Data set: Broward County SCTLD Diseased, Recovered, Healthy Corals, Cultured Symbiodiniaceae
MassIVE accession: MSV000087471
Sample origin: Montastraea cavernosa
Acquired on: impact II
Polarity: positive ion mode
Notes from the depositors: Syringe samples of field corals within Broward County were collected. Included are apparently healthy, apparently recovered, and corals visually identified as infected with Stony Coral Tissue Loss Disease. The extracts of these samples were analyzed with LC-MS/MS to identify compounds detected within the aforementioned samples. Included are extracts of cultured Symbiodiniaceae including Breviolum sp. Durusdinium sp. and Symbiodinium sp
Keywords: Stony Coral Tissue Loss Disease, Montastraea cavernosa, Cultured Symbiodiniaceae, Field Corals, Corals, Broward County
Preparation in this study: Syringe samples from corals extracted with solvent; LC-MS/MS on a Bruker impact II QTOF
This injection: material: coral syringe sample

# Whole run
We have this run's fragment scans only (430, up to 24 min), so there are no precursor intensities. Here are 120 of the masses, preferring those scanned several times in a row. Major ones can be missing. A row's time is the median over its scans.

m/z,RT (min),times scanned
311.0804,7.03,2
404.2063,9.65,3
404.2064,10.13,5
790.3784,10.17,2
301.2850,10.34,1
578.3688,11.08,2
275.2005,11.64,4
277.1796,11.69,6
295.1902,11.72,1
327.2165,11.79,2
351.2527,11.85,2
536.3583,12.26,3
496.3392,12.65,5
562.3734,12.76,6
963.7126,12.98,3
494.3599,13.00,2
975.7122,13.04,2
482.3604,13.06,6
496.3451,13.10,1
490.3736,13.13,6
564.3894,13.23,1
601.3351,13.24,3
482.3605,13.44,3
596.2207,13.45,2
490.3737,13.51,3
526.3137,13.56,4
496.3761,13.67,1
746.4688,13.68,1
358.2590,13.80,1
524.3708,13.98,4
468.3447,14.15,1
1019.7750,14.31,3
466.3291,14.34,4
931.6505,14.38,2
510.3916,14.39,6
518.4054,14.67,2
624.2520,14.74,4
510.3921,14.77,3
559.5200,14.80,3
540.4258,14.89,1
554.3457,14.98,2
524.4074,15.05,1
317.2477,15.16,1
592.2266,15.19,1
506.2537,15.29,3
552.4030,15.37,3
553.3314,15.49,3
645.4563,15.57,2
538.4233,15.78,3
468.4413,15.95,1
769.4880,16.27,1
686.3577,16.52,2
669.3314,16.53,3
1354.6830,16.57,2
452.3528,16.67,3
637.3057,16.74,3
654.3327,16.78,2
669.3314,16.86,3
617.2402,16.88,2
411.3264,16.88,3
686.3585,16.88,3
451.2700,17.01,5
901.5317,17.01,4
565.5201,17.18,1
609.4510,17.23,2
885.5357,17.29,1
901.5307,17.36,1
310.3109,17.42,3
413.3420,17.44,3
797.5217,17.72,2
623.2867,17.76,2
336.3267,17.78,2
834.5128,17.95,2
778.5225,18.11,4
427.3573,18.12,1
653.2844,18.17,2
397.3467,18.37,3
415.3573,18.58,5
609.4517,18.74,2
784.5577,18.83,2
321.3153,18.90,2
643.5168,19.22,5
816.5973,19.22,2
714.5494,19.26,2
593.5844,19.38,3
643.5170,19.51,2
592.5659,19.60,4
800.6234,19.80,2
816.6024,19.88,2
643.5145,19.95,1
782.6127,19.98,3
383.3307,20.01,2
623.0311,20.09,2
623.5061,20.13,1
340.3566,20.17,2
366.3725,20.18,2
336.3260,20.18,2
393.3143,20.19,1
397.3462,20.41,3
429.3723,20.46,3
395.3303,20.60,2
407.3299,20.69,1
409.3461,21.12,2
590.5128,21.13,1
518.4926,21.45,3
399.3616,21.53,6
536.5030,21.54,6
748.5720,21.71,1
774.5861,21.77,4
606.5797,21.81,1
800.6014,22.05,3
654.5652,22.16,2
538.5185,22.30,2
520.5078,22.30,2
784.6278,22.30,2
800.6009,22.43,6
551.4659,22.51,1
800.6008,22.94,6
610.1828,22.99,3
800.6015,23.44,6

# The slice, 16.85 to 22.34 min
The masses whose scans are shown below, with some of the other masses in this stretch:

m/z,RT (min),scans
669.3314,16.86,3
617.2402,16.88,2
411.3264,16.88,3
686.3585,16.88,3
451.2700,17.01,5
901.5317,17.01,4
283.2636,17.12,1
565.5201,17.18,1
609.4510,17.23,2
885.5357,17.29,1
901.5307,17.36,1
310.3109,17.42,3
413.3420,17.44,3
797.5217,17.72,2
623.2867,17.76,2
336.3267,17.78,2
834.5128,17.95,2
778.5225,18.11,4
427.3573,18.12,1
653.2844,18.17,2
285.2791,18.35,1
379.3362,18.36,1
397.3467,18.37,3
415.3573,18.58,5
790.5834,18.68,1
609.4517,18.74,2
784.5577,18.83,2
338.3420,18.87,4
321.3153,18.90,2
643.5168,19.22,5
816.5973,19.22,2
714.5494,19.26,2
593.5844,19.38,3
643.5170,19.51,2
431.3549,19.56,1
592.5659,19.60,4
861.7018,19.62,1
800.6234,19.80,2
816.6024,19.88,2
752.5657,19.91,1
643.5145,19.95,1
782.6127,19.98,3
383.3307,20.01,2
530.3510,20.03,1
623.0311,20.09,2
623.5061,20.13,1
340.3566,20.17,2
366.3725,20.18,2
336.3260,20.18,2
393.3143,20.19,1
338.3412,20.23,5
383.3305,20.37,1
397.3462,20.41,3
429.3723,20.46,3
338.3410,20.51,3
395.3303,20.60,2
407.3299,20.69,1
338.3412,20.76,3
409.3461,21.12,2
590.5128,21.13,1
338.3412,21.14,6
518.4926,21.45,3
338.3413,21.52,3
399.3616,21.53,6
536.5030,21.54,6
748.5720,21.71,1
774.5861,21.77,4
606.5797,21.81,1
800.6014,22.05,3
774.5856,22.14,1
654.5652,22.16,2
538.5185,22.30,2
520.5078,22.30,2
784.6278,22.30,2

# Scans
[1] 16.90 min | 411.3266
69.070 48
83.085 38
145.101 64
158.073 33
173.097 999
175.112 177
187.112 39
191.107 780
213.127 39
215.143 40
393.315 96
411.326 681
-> Ion formula C28H43O2+; adduct and structure open.
Peaks: 411.326 precursor | 393.315 C28H41O+ (H2O lost) | 215.143 C15H19O+ | 191.107 C12H15O2+ | 175.112 C12H15O+ | 173.097 C12H13O+ | 145.101 C11H13+ | 69.070 C5H9+

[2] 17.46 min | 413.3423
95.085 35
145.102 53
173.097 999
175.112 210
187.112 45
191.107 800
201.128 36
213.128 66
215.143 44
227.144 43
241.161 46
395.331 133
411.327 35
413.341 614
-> Ion C28H45O2+, likely [M+H]+ of C28H44O2; structure open.
Peaks: 413.341 precursor | 395.331 C28H43O+ (H2O lost) | 227.144 C16H19O+ | 215.143 C15H19O+ | 213.128 C15H17O+ | 191.107 C12H15O2+ | 187.112 C13H15O+ | 175.112 C12H15O+ | 173.097 C12H13O+ | 145.102 C11H13+
Structure candidates for C28H44O2 [M+H]+, most likely first: CC(C)C(C)CCC(C)C1CCC2C3=C(CCC21C)C1(C)CCC(O)CC1=CC3=O (in silico), p=20% | none of these, p=80%

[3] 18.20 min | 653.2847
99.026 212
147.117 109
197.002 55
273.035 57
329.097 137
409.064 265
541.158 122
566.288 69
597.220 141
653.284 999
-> Precursor loses C4H8 to 597.220. Low-mass fragments fit 147.117 C11H15+. No formula scored well. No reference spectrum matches.

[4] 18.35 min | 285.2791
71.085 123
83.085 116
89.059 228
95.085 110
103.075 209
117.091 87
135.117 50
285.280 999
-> [M+H]+ of C18H36O2; a weak lead is stearic acid, CCCCCCCCCCCCCCCCCC(=O)O or something close to it. Likely class: Fatty Acyls.
Peaks: 285.280 precursor | 135.117 C10H15+ | 117.091 C6H13O2+ | 103.075 C5H11O2+ | 95.085 C7H11+ | 83.085 C6H11+ | 71.085 C5H11+

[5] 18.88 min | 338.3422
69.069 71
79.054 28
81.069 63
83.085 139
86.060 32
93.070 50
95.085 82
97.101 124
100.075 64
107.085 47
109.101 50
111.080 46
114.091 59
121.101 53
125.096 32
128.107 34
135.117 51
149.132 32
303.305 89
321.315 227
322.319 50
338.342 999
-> Ion C22H44NO+, likely [M+H]+ of C22H43NO; structure open. Likely class: Fatty Acyls.
Peaks: 338.342 precursor | 321.315 C22H41O+ (NH3 lost) | 303.305 C22H39+ (H2O + NH3 lost) | 149.132 C11H17+ | 135.117 C10H15+ | 128.107 C7H14NO+ | 125.096 C8H13O+ | 121.101 C9H13+ | 114.091 C6H12NO+ | 111.080 C7H11O+ | 109.101 C8H13+ | 107.085 C8H11+ | 100.075 C5H10NO+ | 97.101 C7H13+ | 95.085 C7H11+ | 93.070 C7H9+ | 86.060 C4H8NO+ | 83.085 C6H11+ | 81.069 C6H9+ | 79.054 C6H7+ | 69.069 C5H9+

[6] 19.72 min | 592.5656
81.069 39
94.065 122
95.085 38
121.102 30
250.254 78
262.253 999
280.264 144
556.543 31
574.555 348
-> Tentatively the lipid Cer 38:2;O2 (C38H73NO3, [M+H]+).
Peaks: 574.555 C38H72NO2+ (H2O lost) | 280.264 C18H34NO+ | 262.253 C18H32N+ | 250.254 C17H32N+ | 94.065 C6H8N+

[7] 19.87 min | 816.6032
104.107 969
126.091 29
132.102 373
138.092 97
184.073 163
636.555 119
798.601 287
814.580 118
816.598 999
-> Low-mass fragments fit 138.092 C8H12NO+, 132.102 C6H14NO2+, 104.107 C5H14NO+. No formula scored well. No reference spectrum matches.

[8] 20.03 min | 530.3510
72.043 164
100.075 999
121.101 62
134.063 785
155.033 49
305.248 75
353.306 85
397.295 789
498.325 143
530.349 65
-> Precursor loses CH4O to 498.325. Candidate ion formulas, none certain: C28H52NO6S+, score 0.68. The first would be C28H51NO6S as [M+H]+. Under C28H52NO6S+: assigned ions: 498.325 C27H48NO5S+, 397.295 C23H41O5+, 353.306 C22H41O3+, 305.248 C20H33O2+, 155.033 C7H7O4+, 134.063 C5H12NOS+, 121.101 C9H13+, 100.075 C5H10NO+, 72.043 C3H6NO+. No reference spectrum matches.

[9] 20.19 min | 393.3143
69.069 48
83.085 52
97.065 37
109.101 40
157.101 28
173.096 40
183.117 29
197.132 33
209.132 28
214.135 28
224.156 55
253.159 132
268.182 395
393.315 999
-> [M+H]+ of C28H40O; best candidate, uncertain: Ergosta-4,6,8(14),22-tetraen-3-one, CC(C)C(C)C=CC(C)C1CCC2=C3C=CC4=CC(=O)CCC4(C)C3CCC21C.
Peaks: 393.315 precursor | 268.182 C19H24O+• | 253.159 C18H21O+ | 224.156 C17H20+• | 209.132 C16H17+ | 197.132 C15H17+ | 183.117 C14H15+ | 173.096 C12H13O+ | 157.101 C12H13+ | 109.101 C8H13+ | 97.065 C6H9O+ | 83.085 C6H11+ | 69.069 C5H9+
Structure candidates for C28H40O [M+H]+, most likely first: Ergosta-4,6,8(14),22-tetraen-3-one, CC(C)C(C)C=CC(C)C1CCC2=C3C=CC4=CC(=O)CCC4(C)C3CCC21C, p=63% | none of these, p=37%

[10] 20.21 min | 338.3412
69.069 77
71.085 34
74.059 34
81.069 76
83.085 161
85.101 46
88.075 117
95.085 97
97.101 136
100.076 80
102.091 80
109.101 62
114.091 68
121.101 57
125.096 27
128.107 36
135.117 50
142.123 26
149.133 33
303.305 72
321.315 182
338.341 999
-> C22H43NO, [M+H]+: FA 22:1 amide or an isomer (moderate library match). Double-bond position and branching are not determined.
Peaks: 338.341 precursor | 321.315 C22H41O+ (NH3 lost) | 303.305 C22H39+ (H2O + NH3 lost) | 149.133 C11H17+ | 142.123 C8H16NO+ | 135.117 C10H15+ | 128.107 C7H14NO+ | 125.096 C8H13O+ | 121.101 C9H13+ | 114.091 C6H12NO+ | 109.101 C8H13+ | 100.076 C5H10NO+ | 97.101 C7H13+ | 95.085 C7H11+ | 85.101 C6H13+ | 83.085 C6H11+ | 81.069 C6H9+ | 71.085 C5H11+ | 69.069 C5H9+

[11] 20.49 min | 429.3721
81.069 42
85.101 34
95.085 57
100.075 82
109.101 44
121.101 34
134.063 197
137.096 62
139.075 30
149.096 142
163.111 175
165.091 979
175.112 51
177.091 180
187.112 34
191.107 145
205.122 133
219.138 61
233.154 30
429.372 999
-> Ion formula C29H49O2+; adduct and structure open.
Peaks: 429.372 precursor | 219.138 C14H19O2+ | 205.122 C13H17O2+ | 191.107 C12H15O2+ | 177.091 C11H13O2+ | 175.112 C12H15O+ | 165.091 C10H13O2+ | 163.111 C11H15O+ | 149.096 C10H13O+ | 137.096 C9H13O+ | 109.101 C8H13+ | 95.085 C7H11+ | 81.069 C6H9+

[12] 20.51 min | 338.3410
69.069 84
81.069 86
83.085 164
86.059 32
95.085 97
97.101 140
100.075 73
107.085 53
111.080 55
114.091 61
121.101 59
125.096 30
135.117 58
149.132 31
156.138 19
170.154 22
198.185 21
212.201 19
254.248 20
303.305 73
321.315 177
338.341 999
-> Level 3: C22H43NO | [M+H]+ | FA 22:1 amide or isomer.
Peaks: 338.341 precursor | 321.315 C22H41O+ (NH3 lost) | 303.305 C22H39+ (H2O + NH3 lost) | 254.248 C16H32NO+ (C6H12 lost) | 212.201 C13H26NO+ | 198.185 C12H24NO+ | 170.154 C10H20NO+ | 156.138 C9H18NO+ | 149.132 C11H17+ | 135.117 C10H15+ | 125.096 C8H13O+ | 121.101 C9H13+ | 114.091 C6H12NO+ | 111.080 C7H11O+ | 107.085 C8H11+ | 100.075 C5H10NO+ | 97.101 C7H13+ | 95.085 C7H11+ | 86.059 C4H8NO+ | 83.085 C6H11+ | 81.069 C6H9+ | 69.069 C5H9+

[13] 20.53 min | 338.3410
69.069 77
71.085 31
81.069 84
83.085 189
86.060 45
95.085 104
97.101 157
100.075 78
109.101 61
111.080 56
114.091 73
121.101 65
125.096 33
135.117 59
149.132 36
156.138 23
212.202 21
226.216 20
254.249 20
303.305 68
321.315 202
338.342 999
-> Level 3: C22H43NO | [M+H]+ | FA 22:1 amide or isomer. The chain is known only by its carbons and double bonds.
Peaks: 338.342 precursor | 321.315 C22H41O+ (NH3 lost) | 303.305 C22H39+ (H2O + NH3 lost) | 254.249 C16H32NO+ (C6H12 lost) | 226.216 C14H28NO+ | 212.202 C13H26NO+ | 156.138 C9H18NO+ | 149.132 C11H17+ | 135.117 C10H15+ | 125.096 C8H13O+ | 121.101 C9H13+ | 114.091 C6H12NO+ | 111.080 C7H11O+ | 109.101 C8H13+ | 100.075 C5H10NO+ | 97.101 C7H13+ | 95.085 C7H11+ | 86.060 C4H8NO+ | 83.085 C6H11+ | 81.069 C6H9+ | 71.085 C5H11+ | 69.069 C5H9+

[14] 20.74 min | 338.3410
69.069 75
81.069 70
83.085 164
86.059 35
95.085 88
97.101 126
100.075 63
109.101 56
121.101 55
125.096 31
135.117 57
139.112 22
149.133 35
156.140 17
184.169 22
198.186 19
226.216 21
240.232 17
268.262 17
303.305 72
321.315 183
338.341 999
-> C22H43NO, [M+H]+: FA 22:1 amide or an isomer (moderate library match).
Peaks: 338.341 precursor | 321.315 C22H41O+ (NH3 lost) | 303.305 C22H39+ (H2O + NH3 lost) | 240.232 C15H30NO+ (C7H14 lost) | 226.216 C14H28NO+ | 198.186 C12H24NO+ | 184.169 C11H22NO+ | 149.133 C11H17+ | 139.112 C9H15O+ | 135.117 C10H15+ | 125.096 C8H13O+ | 121.101 C9H13+ | 109.101 C8H13+ | 100.075 C5H10NO+ | 97.101 C7H13+ | 95.085 C7H11+ | 86.059 C4H8NO+ | 83.085 C6H11+ | 81.069 C6H9+ | 69.069 C5H9+

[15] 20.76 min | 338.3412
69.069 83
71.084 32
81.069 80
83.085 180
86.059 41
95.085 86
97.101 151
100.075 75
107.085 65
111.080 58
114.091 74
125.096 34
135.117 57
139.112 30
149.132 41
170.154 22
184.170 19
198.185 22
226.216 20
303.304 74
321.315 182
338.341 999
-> C22H43NO, [M+H]+: FA 22:1 amide or an isomer (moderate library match).
Peaks: 338.341 precursor | 321.315 C22H41O+ (NH3 lost) | 303.304 C22H39+ (H2O + NH3 lost) | 226.216 C14H28NO+ | 198.185 C12H24NO+ | 184.170 C11H22NO+ | 170.154 C10H20NO+ | 149.132 C11H17+ | 139.112 C9H15O+ | 135.117 C10H15+ | 125.096 C8H13O+ | 114.091 C6H12NO+ | 111.080 C7H11O+ | 107.085 C8H11+ | 100.075 C5H10NO+ | 97.101 C7H13+ | 95.085 C7H11+ | 86.059 C4H8NO+ | 83.085 C6H11+ | 81.069 C6H9+ | 71.084 C5H11+ | 69.069 C5H9+

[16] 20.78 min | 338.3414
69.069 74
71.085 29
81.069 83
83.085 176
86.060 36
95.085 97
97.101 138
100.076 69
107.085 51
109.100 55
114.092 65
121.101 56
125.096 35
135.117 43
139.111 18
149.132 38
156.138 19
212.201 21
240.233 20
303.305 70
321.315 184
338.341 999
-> Tentative: FA 22:1 amide (C22H43NO, [M+H]+).
Peaks: 338.341 precursor | 321.315 C22H41O+ (NH3 lost) | 303.305 C22H39+ (H2O + NH3 lost) | 240.233 C15H30NO+ (C7H14 lost) | 212.201 C13H26NO+ | 156.138 C9H18NO+ | 149.132 C11H17+ | 139.111 C9H15O+ | 135.117 C10H15+ | 125.096 C8H13O+ | 121.101 C9H13+ | 114.092 C6H12NO+ | 109.100 C8H13+ | 107.085 C8H11+ | 100.076 C5H10NO+ | 97.101 C7H13+ | 95.085 C7H11+ | 86.060 C4H8NO+ | 83.085 C6H11+ | 81.069 C6H9+ | 71.085 C5H11+ | 69.069 C5H9+

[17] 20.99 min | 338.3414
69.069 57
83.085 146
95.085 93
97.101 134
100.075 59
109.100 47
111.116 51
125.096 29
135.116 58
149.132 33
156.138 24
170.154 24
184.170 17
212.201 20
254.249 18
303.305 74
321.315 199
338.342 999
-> C22H43NO, [M+H]+: FA 22:1 amide or an isomer (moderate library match). Double-bond position and branching are not determined.
Peaks: 338.342 precursor | 321.315 C22H41O+ (NH3 lost) | 303.305 C22H39+ (H2O + NH3 lost) | 149.132 C11H17+ | 135.116 C10H15+ | 111.116 C8H15+ | 109.100 C8H13+ | 100.075 C5H10NO+ | 97.101 C7H13+ | 95.085 C7H11+ | 83.085 C6H11+ | 69.069 C5H9+

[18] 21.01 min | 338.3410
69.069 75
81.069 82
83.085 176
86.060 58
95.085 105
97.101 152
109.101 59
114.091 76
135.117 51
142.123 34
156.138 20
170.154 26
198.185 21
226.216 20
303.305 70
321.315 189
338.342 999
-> C22H43NO, [M+H]+: FA 22:1 amide or an isomer (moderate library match).
Peaks: 338.342 precursor | 321.315 C22H41O+ (NH3 lost) | 303.305 C22H39+ (H2O + NH3 lost) | 135.117 C10H15+ | 114.091 C6H12NO+ | 109.101 C8H13+ | 97.101 C7H13+ | 95.085 C7H11+ | 83.085 C6H11+ | 81.069 C6H9+ | 69.069 C5H9+

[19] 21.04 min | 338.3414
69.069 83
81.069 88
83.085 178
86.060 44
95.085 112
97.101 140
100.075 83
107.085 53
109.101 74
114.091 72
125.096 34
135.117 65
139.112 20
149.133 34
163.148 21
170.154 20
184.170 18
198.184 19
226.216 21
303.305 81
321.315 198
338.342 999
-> C22H43NO, [M+H]+: FA 22:1 amide or an isomer (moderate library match).
Peaks: 338.342 precursor | 321.315 C22H41O+ (NH3 lost) | 303.305 C22H39+ (H2O + NH3 lost) | 149.133 C11H17+ | 135.117 C10H15+ | 114.091 C6H12NO+ | 109.101 C8H13+ | 107.085 C8H11+ | 100.075 C5H10NO+ | 97.101 C7H13+ | 95.085 C7H11+ | 83.085 C6H11+ | 81.069 C6H9+ | 69.069 C5H9+

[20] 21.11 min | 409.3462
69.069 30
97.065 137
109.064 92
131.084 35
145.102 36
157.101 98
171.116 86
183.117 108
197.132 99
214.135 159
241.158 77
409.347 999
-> The ion is best explained as C29H45O+.
Peaks: 409.347 precursor | 241.158 C17H21O+ | 214.135 C15H18O+• | 197.132 C15H17+ | 183.117 C14H15+ | 171.116 C13H15+ | 157.101 C12H13+ | 145.102 C11H13+ | 131.084 C10H11+ | 109.064 C7H9O+ | 97.065 C6H9O+ | 69.069 C5H9+

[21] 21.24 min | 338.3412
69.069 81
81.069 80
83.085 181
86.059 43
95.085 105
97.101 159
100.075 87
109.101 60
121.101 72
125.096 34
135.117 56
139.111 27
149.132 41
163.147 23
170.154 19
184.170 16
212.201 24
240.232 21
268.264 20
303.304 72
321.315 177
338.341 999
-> C22H43NO, [M+H]+: FA 22:1 amide or an isomer (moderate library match).
Peaks: 338.341 precursor | 321.315 C22H41O+ (NH3 lost) | 303.304 C22H39+ (H2O + NH3 lost) | 268.264 C17H34NO+ (C5H10 lost) | 240.232 C15H30NO+ (C7H14 lost) | 212.201 C13H26NO+ | 170.154 C10H20NO+ | 163.147 C12H19+ | 149.132 C11H17+ | 139.111 C9H15O+ | 135.117 C10H15+ | 125.096 C8H13O+ | 121.101 C9H13+ | 109.101 C8H13+ | 100.075 C5H10NO+ | 97.101 C7H13+ | 95.085 C7H11+ | 86.059 C4H8NO+ | 83.085 C6H11+ | 81.069 C6H9+ | 69.069 C5H9+

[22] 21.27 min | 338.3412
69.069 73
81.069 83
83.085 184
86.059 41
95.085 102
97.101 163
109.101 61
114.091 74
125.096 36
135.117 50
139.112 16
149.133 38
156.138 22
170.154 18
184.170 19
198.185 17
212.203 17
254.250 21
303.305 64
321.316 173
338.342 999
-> Tentative: FA 22:1 amide (C22H43NO, [M+H]+).
Peaks: 338.342 precursor | 321.316 C22H41O+ (NH3 lost) | 303.305 C22H39+ (H2O + NH3 lost) | 149.133 C11H17+ | 135.117 C10H15+ | 114.091 C6H12NO+ | 109.101 C8H13+ | 97.101 C7H13+ | 95.085 C7H11+ | 83.085 C6H11+ | 81.069 C6H9+ | 69.069 C5H9+

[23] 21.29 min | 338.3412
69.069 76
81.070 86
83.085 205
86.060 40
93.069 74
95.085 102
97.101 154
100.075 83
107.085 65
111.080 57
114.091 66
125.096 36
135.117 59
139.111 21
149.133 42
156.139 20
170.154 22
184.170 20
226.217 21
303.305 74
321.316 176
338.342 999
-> C22H43NO, [M+H]+: FA 22:1 amide or an isomer (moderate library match).
Peaks: 338.342 precursor | 321.316 C22H41O+ (NH3 lost) | 303.305 C22H39+ (H2O + NH3 lost) | 149.133 C11H17+ | 135.117 C10H15+ | 114.091 C6H12NO+ | 107.085 C8H11+ | 100.075 C5H10NO+ | 97.101 C7H13+ | 95.085 C7H11+ | 93.069 C7H9+ | 83.085 C6H11+ | 81.070 C6H9+ | 69.069 C5H9+

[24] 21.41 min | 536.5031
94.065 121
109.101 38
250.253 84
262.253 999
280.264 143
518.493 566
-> Ion C34H66NO3+, likely [M+H]+ of C34H65NO3; structure open. Likely class: Sphingolipids.
Peaks: 518.493 C34H64NO2+ (H2O lost) | 280.264 C18H34NO+ | 262.253 C18H32N+ | 250.253 C17H32N+ | 94.065 C6H8N+

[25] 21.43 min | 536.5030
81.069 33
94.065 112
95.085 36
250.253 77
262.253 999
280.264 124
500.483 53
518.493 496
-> Ion C34H66NO3+, likely [M+H]+ of C34H65NO3; structure open.
Peaks: 518.493 C34H64NO2+ (H2O lost) | 500.483 C34H62NO+ (2 H2O lost) | 280.264 C18H34NO+ | 262.253 C18H32N+ | 250.253 C17H32N+ | 94.065 C6H8N+

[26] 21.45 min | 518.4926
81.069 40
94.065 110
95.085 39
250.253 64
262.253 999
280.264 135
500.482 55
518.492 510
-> Ion formula C34H64NO2+; adduct and structure open.
Peaks: 518.492 precursor | 500.482 C34H62NO+ (H2O lost) | 280.264 C18H34NO+ | 262.253 C18H32N+ | 250.253 C17H32N+ | 94.065 C6H8N+ | 81.069 C6H9+

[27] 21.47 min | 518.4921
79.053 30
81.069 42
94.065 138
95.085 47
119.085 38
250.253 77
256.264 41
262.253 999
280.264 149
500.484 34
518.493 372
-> Ion formula C34H64NO2+; adduct and structure open.
Peaks: 518.493 precursor | 280.264 C18H34NO+ | 262.253 C18H32N+ | 256.264 C16H34NO+ | 250.253 C17H32N+ | 95.085 C7H11+ | 94.065 C6H8N+ | 81.069 C6H9+

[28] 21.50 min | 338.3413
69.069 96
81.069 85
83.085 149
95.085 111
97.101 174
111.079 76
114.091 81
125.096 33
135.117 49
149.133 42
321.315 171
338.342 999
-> Tentative: FA 22:1 amide (C22H43NO, [M+H]+).
Peaks: 338.342 precursor | 321.315 C22H41O+ (NH3 lost) | 149.133 C11H17+ | 135.117 C10H15+ | 114.091 C6H12NO+ | 97.101 C7H13+ | 95.085 C7H11+ | 83.085 C6H11+ | 81.069 C6H9+ | 69.069 C5H9+

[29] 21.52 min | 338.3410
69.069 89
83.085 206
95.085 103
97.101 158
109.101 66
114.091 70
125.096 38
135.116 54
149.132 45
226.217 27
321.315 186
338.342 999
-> [M+H]+ of C22H43NO. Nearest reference: FA 22:1 amide; the fit is partial.
Peaks: 338.342 precursor | 321.315 C22H41O+ (NH3 lost) | 149.132 C11H17+ | 135.116 C10H15+ | 114.091 C6H12NO+ | 109.101 C8H13+ | 97.101 C7H13+ | 95.085 C7H11+ | 83.085 C6H11+ | 69.069 C5H9+

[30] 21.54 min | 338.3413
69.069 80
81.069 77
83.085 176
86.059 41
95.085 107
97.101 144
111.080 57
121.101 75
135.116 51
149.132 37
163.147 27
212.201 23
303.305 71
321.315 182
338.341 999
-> [M+H]+ of C22H43NO. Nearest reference: FA 22:1 amide; the fit is partial. Double-bond position and branching are not determined.
Peaks: 338.341 precursor | 321.315 C22H41O+ (NH3 lost) | 303.305 C22H39+ (H2O + NH3 lost) | 149.132 C11H17+ | 135.116 C10H15+ | 121.101 C9H13+ | 97.101 C7H13+ | 95.085 C7H11+ | 83.085 C6H11+ | 81.069 C6H9+ | 69.069 C5H9+

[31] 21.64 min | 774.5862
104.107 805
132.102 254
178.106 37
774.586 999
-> Ion formula probably C46H80NO8+.
Peaks: 774.586 precursor | 178.106 C7H16NO4+ | 132.102 C6H14NO2+ | 104.107 C5H14NO+

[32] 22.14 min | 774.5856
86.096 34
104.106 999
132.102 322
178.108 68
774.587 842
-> Ion formula probably C46H80NO8+.
Peaks: 774.587 precursor | 178.108 C7H16NO4+ | 132.102 C6H14NO2+ | 104.106 C5H14NO+

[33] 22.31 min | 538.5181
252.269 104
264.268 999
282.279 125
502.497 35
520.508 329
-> Lipid: Cer 18:1;O2/16:0 (C34H67NO3, [M+H]+).
Peaks: 520.508 C34H66NO2+ (H2O lost) | 282.279 C18H36NO+ | 264.268 C18H34N+ | 252.269 C17H34N+

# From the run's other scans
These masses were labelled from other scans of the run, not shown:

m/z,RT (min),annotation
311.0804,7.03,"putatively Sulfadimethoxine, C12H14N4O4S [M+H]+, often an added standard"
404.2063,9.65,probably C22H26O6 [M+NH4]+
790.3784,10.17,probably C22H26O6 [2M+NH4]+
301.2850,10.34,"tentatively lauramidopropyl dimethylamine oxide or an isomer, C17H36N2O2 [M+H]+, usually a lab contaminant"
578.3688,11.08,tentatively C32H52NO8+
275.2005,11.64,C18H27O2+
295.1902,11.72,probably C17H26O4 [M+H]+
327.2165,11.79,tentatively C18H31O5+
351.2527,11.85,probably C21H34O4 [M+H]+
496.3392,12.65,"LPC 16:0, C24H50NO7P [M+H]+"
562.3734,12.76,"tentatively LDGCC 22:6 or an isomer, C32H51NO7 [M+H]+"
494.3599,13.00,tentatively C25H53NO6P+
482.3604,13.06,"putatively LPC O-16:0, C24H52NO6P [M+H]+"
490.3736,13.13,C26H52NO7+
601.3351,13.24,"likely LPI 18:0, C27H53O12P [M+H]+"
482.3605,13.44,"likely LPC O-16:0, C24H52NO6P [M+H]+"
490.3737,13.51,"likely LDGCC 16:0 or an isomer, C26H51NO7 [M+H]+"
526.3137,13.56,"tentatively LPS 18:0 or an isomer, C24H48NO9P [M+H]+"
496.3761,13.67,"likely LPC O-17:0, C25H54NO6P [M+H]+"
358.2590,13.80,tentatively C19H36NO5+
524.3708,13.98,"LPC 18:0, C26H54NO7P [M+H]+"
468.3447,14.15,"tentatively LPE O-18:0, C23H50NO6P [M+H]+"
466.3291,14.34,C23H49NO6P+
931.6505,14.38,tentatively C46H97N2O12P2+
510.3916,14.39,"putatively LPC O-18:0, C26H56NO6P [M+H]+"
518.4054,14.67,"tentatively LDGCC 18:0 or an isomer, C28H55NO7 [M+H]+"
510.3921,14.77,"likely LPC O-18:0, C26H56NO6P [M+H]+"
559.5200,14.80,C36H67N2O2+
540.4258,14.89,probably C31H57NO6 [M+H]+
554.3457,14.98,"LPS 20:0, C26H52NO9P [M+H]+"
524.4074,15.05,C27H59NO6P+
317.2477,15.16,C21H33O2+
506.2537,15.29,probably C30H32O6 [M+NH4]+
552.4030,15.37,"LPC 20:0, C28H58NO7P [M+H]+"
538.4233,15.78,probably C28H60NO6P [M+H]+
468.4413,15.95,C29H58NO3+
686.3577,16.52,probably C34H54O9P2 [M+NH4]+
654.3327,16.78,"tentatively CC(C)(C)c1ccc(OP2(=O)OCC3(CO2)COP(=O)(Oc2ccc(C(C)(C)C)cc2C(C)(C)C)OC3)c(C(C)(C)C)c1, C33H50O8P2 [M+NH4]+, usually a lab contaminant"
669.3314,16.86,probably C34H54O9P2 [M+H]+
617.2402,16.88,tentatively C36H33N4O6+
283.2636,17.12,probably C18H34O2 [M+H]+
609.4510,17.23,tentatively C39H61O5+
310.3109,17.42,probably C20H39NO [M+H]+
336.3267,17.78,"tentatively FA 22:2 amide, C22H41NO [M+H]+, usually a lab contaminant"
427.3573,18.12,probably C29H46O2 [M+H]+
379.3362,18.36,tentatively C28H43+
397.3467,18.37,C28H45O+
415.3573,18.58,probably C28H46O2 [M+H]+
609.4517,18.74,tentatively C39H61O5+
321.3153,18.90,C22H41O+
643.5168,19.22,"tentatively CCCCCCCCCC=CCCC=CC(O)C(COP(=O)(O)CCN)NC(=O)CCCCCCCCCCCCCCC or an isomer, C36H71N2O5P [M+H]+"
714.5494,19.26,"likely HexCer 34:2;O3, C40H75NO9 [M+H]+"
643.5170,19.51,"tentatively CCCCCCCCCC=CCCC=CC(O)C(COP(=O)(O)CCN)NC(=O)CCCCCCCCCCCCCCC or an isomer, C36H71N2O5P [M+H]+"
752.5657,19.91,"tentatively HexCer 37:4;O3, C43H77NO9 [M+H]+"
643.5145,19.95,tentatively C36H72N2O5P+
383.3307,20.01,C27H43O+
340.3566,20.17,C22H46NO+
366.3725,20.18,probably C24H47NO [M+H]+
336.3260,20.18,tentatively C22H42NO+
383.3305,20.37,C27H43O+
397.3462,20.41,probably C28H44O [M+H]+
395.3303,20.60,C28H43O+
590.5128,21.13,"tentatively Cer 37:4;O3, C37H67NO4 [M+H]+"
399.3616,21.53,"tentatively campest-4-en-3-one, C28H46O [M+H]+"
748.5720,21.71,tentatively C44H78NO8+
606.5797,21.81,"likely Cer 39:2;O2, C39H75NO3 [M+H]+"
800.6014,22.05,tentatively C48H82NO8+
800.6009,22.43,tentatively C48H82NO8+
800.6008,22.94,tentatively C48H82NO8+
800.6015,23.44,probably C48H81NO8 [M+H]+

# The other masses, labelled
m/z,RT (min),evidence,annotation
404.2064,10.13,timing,probably [M+NH4]+ of the molecule that gives 790.3784 (C22H26O6)
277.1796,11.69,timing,probably [M+H-H2O]+ of the molecule that gives 295.1902 (C17H26O4)
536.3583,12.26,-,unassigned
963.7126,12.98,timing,probably [2M+H]+ of the molecule that gives 482.3604 (putatively LPC O-16:0)
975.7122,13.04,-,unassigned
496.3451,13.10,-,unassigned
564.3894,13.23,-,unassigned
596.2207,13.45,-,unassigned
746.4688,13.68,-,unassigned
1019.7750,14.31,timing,probably [2M+H]+ of the molecule that gives 510.3916 (putatively LPC O-18:0)
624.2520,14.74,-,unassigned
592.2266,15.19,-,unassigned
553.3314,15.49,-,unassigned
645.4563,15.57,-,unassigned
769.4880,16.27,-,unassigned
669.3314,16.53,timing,probably [M+H]+ of the molecule that gives 686.3577 (C34H54O9P2)
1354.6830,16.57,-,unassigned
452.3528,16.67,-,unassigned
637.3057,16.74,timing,"probably [M+H]+ of the molecule that gives 654.3327 (C33H50O8P2), usually a lab contaminant"
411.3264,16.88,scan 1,C28H43O2+
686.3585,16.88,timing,probably [M+NH4]+ of the molecule that gives 669.3314 (C34H54O9P2)
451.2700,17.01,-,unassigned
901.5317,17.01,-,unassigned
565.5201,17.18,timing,probably [2M+H]+ of the molecule that gives 283.2636 (C18H34O2)
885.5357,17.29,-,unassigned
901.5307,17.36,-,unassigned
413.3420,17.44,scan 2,probably C28H44O2 [M+H]+
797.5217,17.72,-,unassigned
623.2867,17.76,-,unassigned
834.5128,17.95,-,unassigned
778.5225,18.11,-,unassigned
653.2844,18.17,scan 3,unassigned
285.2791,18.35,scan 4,"tentatively stearic acid or an isomer, C18H36O2 [M+H]+"
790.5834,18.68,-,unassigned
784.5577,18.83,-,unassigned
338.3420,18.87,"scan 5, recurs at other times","probably C22H43NO [M+H]+ (perhaps background, or a peak's tail)"
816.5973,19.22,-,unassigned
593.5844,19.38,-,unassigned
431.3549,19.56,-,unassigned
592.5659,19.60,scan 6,"tentatively Cer 38:2;O2, C38H73NO3 [M+H]+"
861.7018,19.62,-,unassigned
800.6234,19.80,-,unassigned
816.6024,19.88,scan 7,unassigned
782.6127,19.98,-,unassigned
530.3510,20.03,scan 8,unassigned
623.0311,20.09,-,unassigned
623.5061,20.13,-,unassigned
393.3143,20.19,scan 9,"tentatively Ergosta-4,6,8(14),22-tetraen-3-one, C28H40O [M+H]+"
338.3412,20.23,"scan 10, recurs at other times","tentatively FA 22:1 amide or an isomer, C22H43NO [M+H]+, usually a lab contaminant (perhaps background, or a peak's tail)"
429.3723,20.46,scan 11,C29H49O2+
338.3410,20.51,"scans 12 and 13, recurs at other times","tentatively FA 22:1 amide or an isomer, C22H43NO [M+H]+, usually a lab contaminant (perhaps background, or a peak's tail)"
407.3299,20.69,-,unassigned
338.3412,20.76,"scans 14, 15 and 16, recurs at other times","tentatively FA 22:1 amide or an isomer, C22H43NO [M+H]+, usually a lab contaminant (perhaps background, or a peak's tail)"
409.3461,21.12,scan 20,C29H45O+
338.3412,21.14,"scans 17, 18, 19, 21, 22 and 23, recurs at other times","tentatively FA 22:1 amide or an isomer, C22H43NO [M+H]+, usually a lab contaminant (perhaps background, or a peak's tail)"
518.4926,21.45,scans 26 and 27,C34H64NO2+
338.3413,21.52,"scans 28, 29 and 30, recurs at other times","tentatively FA 22:1 amide or an isomer, C22H43NO [M+H]+, usually a lab contaminant (perhaps background, or a peak's tail)"
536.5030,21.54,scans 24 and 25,probably C34H65NO3 [M+H]+
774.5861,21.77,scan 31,tentatively C46H80NO8+
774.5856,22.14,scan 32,tentatively C46H80NO8+
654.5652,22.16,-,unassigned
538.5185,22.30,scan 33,"Cer 18:1;O2/16:0, C34H67NO3 [M+H]+"
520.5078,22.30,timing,probably [M+H-H2O]+ of the molecule that gives 538.5185 (Cer 18:1;O2/16:0)
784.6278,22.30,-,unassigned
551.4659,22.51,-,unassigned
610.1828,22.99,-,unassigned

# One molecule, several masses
- At 10.17 min, 2 masses probably come from one molecule, C22H26O6: 790.3784 [2M+NH4]+ and 404.2064 [M+NH4]+.
- At 11.72 min, 2 masses probably come from one molecule, C17H26O4: 295.1902 [M+H]+ and 277.1796 [M+H-H2O]+.
- At 13.06 min, 2 masses probably come from one molecule, putatively LPC O-16:0 (C24H52NO6P): 482.3604 [M+H]+ and 963.7126 [2M+H]+.
- At 14.39 min, 2 masses probably come from one molecule, putatively LPC O-18:0 (C26H56NO6P): 510.3916 [M+H]+ and 1019.7750 [2M+H]+.
- At 16.52 min, 2 masses probably come from one molecule, C34H54O9P2: 686.3577 [M+NH4]+ and 669.3314 [M+H]+.
- At 16.78 min, 2 masses probably come from one molecule, tentatively CC(C)(C)c1ccc(OP2(=O)OCC3(CO2)COP(=O)(Oc2ccc(C(C)(C)C)cc2C(C)(C)C)OC3)c(C(C)(C)C)c1 (C33H50O8P2), usually a lab contaminant: 654.3327 [M+NH4]+ and 637.3057 [M+H]+.
- At 16.86 min, 2 masses probably come from one molecule, C34H54O9P2: 669.3314 [M+H]+ and 686.3585 [M+NH4]+.
- At 17.12 min, 2 masses probably come from one molecule, C18H34O2: 283.2636 [M+H]+ and 565.5201 [2M+H]+.
- At 22.30 min, 2 masses probably come from one molecule, Cer 18:1;O2/16:0 (C34H67NO3): 538.5185 [M+H]+ and 520.5078 [M+H-H2O]+.